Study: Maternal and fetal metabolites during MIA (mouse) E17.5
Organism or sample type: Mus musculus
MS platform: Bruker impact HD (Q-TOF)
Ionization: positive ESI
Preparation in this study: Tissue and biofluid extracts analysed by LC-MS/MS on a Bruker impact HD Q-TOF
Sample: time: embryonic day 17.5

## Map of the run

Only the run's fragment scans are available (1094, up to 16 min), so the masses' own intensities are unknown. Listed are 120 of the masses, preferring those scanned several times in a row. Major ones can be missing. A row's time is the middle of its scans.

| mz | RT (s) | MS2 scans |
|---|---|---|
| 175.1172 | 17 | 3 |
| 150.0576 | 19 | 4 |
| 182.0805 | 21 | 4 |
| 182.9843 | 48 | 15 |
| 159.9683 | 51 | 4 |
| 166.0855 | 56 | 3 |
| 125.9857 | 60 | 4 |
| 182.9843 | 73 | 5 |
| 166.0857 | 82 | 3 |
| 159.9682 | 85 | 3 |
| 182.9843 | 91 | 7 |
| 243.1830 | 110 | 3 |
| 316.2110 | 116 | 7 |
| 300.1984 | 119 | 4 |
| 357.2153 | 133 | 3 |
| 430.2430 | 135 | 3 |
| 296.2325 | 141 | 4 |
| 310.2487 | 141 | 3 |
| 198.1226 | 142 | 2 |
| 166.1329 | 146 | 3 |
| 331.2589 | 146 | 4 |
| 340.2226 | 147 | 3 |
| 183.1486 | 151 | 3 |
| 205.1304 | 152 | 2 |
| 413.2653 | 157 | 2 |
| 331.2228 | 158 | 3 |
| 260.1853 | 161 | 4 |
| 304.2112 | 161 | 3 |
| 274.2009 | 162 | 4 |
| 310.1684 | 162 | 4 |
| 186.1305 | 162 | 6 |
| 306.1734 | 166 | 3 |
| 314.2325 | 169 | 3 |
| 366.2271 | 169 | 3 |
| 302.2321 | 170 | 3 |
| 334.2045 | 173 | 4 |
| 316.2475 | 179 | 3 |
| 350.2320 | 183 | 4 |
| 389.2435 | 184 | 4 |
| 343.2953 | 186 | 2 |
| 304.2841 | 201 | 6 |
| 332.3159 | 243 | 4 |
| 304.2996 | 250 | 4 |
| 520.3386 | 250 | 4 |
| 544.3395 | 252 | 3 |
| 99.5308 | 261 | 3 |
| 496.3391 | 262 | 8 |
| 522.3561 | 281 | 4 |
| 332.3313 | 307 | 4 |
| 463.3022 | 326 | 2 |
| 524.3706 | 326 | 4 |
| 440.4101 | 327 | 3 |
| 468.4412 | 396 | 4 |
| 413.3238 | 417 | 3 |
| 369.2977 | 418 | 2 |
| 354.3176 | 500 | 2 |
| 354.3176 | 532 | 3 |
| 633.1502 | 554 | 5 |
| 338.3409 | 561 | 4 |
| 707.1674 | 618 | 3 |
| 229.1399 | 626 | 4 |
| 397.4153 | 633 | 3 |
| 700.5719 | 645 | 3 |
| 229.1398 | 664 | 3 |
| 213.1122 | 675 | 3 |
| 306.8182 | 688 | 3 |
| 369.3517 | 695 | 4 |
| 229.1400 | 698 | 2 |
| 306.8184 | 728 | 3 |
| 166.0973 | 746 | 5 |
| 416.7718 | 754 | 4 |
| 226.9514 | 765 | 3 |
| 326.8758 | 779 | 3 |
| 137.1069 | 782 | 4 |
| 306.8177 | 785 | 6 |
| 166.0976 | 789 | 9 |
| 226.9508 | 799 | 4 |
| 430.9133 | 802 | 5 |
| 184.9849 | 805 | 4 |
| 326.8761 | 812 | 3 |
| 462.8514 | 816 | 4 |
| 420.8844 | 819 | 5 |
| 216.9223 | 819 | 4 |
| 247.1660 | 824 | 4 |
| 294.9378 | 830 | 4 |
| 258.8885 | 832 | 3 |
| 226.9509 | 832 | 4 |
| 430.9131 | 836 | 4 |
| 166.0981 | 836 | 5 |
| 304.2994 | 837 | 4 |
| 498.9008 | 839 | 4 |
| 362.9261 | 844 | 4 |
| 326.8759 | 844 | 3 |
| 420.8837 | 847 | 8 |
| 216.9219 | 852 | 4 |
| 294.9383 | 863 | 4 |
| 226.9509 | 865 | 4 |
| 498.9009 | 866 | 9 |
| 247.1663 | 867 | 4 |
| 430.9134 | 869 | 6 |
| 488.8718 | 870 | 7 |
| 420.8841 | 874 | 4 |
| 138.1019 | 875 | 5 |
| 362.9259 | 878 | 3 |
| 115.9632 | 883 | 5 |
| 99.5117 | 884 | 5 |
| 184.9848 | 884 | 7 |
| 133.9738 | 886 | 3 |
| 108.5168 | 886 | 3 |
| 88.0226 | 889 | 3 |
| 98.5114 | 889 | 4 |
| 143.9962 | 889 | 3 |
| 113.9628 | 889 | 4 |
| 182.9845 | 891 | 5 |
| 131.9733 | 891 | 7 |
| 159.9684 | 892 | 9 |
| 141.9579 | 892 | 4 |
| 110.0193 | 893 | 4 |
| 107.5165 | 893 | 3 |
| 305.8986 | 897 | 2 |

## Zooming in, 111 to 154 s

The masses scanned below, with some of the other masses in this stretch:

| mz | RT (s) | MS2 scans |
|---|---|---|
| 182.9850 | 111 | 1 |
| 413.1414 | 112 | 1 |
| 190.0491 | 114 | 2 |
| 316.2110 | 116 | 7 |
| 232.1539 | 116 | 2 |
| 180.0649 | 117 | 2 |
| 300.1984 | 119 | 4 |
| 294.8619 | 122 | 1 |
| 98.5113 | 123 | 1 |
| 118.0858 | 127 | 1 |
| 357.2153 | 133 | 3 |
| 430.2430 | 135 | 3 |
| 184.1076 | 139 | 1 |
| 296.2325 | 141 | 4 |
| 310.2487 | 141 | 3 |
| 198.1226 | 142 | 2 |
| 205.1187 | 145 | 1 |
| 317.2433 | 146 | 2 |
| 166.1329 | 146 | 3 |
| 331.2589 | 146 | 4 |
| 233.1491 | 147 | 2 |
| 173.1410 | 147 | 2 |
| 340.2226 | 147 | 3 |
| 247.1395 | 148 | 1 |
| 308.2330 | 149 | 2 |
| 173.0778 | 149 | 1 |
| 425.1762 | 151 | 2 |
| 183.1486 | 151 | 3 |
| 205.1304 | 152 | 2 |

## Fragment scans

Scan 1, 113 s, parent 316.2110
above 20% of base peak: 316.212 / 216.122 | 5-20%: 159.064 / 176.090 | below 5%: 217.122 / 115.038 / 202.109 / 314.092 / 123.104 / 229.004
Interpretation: Tentatively COC(=O)CCC(=O)OCCN1C(C)(C)CC(O)CC1(C)C (C16H29NO5, [M+H]+). (p = 0.61).
Possible structures for C16H29NO5 [M+H]+ (probability): COC(=O)CCC(=O)OCCN1C(C)(C)CC(O)CC1(C)C, p=61%; C=C(CC(=O)OC)OOCCN1C(C)(C)CC(O)CC1(C)C, p=6%; COC(=O)CCC(=O)OCCN1C(C)(C)CCC(O)C1(C)C, p=3%; other, p=30%

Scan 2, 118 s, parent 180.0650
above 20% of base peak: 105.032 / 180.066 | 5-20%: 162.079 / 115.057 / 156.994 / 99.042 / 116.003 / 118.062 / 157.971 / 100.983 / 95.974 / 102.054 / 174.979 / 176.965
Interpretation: Losses from the precursor: C2H5NO2 to 105.032. Best ion formula, uncertain: C9H10NO3+. (p = 0.79)

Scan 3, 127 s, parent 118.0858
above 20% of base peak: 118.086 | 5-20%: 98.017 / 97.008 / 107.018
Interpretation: Best ion formula, uncertain: C5H12NO2+.

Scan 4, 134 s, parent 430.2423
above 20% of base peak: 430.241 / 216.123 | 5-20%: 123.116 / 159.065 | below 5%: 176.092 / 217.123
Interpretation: [M+H]+ of C21H35NO8, probably COC(=O)CCC(=O)OCCN1C(C)(C)CC(OC(=O)CCC(=O)OC)CC1(C)C. (p = 0.75).
Possible structures for C21H35NO8 [M+H]+ (probability): COC(=O)CCC(=O)OCCN1C(C)(C)CC(OC(=O)CCC(=O)OC)CC1(C)C, p=75%; other, p=25%

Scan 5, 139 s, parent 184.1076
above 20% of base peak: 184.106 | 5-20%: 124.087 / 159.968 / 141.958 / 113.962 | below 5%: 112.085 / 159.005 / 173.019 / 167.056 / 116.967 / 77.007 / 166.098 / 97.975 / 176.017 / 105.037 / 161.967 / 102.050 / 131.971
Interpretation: Losses from the precursor: H2O to 166.098, C2H4O2 to 124.087. No confident formula. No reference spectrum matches.

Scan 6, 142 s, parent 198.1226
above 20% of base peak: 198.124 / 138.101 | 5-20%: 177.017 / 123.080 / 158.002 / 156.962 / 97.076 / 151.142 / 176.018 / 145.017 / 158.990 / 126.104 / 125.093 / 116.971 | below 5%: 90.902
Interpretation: Losses from the precursor: C2H4O2 to 138.101. No confident formula. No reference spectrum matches.

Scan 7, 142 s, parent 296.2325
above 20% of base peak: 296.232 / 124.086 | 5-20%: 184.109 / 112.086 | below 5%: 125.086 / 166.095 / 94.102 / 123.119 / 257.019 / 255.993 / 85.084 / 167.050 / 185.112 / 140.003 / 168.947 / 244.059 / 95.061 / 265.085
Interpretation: Ranked ion formulas (unconfirmed): C16H30N3O2+ 0.67. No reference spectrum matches.

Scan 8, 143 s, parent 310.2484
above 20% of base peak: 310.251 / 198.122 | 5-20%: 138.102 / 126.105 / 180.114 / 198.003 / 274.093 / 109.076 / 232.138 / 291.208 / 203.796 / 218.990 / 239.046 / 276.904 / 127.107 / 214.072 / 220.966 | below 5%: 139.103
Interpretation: Ranked ion formulas (unconfirmed): C17H32N3O2+ 0.11. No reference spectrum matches.

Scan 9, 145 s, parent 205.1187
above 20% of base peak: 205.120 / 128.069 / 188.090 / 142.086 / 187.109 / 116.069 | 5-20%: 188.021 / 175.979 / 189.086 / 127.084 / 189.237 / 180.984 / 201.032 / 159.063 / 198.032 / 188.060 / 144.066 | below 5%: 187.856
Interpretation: Losses from the precursor: H2O to 187.109. Best ion formula, uncertain: C8H17N2O4+. A better scan would help confirm this. (p = 0.81).
Possible structures for C8H16N2O4 [M+H]+ (probability): 2-amino-5-(2-methoxyethylamino)-5-oxopentanoic acid, COCCNC(=O)CCC(N)C(=O)O, p=7%; 2-amino-5-(2-carboxyethylamino)pentanoic acid, NC(CCCNCCC(=O)O)C(=O)O, p=3%; other, p=90%

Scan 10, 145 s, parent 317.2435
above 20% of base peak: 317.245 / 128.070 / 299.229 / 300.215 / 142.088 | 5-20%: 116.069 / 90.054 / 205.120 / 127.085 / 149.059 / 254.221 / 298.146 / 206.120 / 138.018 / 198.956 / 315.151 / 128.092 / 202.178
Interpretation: Best ion formula, uncertain: C16H33N2O4+.

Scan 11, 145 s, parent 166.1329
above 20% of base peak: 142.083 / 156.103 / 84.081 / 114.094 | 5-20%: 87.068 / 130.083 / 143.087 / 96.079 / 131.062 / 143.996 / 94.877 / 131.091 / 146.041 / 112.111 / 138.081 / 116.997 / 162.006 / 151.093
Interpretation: Best ion formula, uncertain: C9H16N3+. Much of the strong signal is not assigned to this ion.

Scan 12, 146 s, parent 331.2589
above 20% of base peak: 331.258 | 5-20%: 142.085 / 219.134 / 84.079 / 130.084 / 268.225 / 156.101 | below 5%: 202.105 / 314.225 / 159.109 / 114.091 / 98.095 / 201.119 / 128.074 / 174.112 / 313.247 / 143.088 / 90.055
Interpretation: Losses from the precursor: H2O to 313.247. Best ion formula, uncertain: C17H35N2O4+. A better scan would help confirm this.

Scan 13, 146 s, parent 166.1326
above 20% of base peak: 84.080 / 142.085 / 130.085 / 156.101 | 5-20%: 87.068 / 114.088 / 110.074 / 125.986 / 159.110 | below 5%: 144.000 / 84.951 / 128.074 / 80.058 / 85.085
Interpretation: Best ion formula, uncertain: C9H16N3+. Much of the strong signal is not assigned to this ion.

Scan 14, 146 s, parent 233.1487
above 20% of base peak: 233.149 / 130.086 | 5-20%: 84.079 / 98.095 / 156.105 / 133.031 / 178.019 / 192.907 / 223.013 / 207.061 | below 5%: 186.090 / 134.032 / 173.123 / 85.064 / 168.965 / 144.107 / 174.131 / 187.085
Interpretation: Best ion formula, uncertain: C10H21N2O4+. A better scan would help confirm this.

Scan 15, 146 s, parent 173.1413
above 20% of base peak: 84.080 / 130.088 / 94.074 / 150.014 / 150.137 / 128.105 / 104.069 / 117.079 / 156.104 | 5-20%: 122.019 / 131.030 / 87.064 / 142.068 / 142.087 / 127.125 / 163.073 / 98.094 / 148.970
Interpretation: Losses from the precursor: C4H8 to 117.079. No confident formula. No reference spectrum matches.

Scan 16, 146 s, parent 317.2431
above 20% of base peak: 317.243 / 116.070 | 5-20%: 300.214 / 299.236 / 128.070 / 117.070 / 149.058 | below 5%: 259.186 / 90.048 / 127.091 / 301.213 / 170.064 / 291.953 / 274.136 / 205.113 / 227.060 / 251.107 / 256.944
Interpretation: Ion C16H33N2O4+, likely [M+H]+ of C16H32N2O4; structure open. (p = 0.80)

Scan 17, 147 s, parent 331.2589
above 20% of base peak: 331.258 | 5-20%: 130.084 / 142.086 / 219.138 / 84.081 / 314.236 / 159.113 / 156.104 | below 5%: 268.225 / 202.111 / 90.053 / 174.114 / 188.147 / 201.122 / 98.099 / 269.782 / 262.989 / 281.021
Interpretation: Best ion formula, uncertain: C17H35N2O4+. A better scan would help confirm this.

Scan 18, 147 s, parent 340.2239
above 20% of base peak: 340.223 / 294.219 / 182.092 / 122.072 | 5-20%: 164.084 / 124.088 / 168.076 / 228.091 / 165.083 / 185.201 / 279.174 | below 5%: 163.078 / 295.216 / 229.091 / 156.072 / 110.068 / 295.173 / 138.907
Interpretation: Losses from the precursor: CH2O2 to 294.219. Best ion formula, uncertain: C17H30N3O4+. (p = 0.58).
Possible structures for C17H29N3O4 [M+H]+ (probability): CCCCCCCCC(O)CC(=O)NC(Cc1cnc[nH]1)C(=O)O (in silico), p=8%; CC(O)CCCCCCCCC(=O)NC(Cc1cnc[nH]1)C(=O)O (in silico), p=3%; other, p=89%

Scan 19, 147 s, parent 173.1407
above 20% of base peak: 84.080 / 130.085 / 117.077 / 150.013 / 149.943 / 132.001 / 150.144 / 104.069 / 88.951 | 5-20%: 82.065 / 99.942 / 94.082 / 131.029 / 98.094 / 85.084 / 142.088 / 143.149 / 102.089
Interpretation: Losses from the precursor: C4H8 to 117.077. No confident formula. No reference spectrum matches.

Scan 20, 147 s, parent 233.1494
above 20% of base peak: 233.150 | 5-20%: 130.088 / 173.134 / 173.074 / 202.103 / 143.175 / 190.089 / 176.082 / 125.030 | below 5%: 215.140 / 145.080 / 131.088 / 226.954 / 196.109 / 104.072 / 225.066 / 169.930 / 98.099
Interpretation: Losses from the precursor: H2O to 215.140. Ion C10H21N2O4+, likely [M+H]+ of C10H20N2O4; structure open.

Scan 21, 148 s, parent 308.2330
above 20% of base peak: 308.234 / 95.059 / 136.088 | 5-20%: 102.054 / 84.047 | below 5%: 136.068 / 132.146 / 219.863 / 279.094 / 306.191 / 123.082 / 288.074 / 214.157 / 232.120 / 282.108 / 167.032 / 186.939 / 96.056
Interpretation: Best ion formula, uncertain: C17H30N3O2+.

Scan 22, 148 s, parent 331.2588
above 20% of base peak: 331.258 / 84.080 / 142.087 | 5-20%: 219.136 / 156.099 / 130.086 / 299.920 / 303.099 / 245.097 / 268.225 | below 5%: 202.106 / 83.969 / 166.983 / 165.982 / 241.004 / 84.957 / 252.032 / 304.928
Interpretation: Composition C17H35N2O4+; not identified further. A better scan would help confirm this.

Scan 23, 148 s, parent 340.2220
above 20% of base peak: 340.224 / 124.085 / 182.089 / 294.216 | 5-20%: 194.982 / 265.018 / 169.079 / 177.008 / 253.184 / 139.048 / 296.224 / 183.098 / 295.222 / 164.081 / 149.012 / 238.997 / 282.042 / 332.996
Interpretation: Losses from the precursor: CH2O2 to 294.216. Composition C17H30N3O4+; not identified further. A better scan would help confirm this.

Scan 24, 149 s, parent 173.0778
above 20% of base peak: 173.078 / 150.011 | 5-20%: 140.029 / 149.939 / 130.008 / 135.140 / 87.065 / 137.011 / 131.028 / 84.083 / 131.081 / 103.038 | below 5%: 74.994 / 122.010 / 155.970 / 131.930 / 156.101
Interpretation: No confident formula. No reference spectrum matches.

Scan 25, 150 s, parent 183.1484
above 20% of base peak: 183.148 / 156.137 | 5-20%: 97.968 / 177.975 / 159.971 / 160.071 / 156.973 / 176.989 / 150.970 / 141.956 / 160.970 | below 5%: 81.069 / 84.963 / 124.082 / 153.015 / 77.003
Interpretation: Losses from the precursor: HCN to 156.137. Composition C10H19N2O+; not identified further. A better scan would help confirm this.

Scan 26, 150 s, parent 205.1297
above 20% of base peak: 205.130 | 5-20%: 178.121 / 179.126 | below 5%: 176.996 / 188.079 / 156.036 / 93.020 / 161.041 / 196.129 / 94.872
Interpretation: Best ion formula, uncertain: C10H18N2NaO+. This ion alone may not settle the call.

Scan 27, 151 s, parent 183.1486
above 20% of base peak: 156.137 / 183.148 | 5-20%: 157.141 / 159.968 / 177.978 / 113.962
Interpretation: Losses from the precursor: HCN to 156.137. Ion C10H19N2O+, likely [M+H]+ of C10H18N2O; structure open. A better scan would help confirm this. (p = 0.86)

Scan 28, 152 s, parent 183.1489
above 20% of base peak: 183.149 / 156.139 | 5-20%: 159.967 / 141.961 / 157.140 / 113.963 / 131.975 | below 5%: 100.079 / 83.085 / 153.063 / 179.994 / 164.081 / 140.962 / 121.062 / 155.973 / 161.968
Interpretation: Losses from the precursor: HCN to 156.139. Ion C10H19N2O+, likely [M+H]+ of C10H18N2O; structure open. A better scan would help confirm this. (p = 0.86)

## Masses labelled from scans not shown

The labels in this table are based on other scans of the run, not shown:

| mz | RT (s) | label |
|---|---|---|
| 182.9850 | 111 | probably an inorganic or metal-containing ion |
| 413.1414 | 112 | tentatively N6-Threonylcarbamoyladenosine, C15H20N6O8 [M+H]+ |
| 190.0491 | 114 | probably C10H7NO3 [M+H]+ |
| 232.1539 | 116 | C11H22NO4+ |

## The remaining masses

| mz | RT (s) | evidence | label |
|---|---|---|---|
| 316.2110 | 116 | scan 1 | tentatively COC(=O)CCC(=O)OCCN1C(C)(C)CC(O)CC1(C)C, C16H29NO5 [M+H]+, usually a lab contaminant |
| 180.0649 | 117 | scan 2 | tentatively C9H10NO3+ |
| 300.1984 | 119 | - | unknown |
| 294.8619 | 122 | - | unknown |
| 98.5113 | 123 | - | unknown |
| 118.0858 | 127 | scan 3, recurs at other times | tentatively C5H12NO2+ (perhaps background, or a peak's tail) |
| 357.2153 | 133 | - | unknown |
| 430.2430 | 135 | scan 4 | likely COC(=O)CCC(=O)OCCN1C(C)(C)CC(OC(=O)CCC(=O)OC)CC1(C)C, C21H35NO8 [M+H]+, usually a lab contaminant |
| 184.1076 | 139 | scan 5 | unknown |
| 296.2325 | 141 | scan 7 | unknown |
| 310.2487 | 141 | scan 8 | unknown |
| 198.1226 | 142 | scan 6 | unknown |
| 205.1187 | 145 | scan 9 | tentatively C8H17N2O4+ |
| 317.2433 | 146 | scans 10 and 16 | probably C16H32N2O4 [M+H]+ |
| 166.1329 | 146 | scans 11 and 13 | tentatively C9H16N3+ (the spectrum may be mixed) |
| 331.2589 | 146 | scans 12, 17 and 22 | tentatively C17H35N2O4+ |
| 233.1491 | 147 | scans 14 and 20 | probably C10H20N2O4 [M+H]+ |
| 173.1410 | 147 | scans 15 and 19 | unknown |
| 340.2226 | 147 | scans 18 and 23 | tentatively C17H30N3O4+ |
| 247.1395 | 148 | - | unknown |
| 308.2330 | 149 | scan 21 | tentatively C17H30N3O2+ |
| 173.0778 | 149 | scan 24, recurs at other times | unknown (perhaps background, or a peak's tail) |
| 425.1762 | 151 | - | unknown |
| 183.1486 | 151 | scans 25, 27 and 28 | probably C10H18N2O [M+H]+ |
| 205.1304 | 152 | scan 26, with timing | probably [M+Na]+ of the molecule that gives 183.1486 (C10H18N2O) |

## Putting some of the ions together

- At 151 s, 2 masses probably come from one molecule, C10H18N2O: 183.1486 [M+H]+ and 205.1304 [M+Na]+.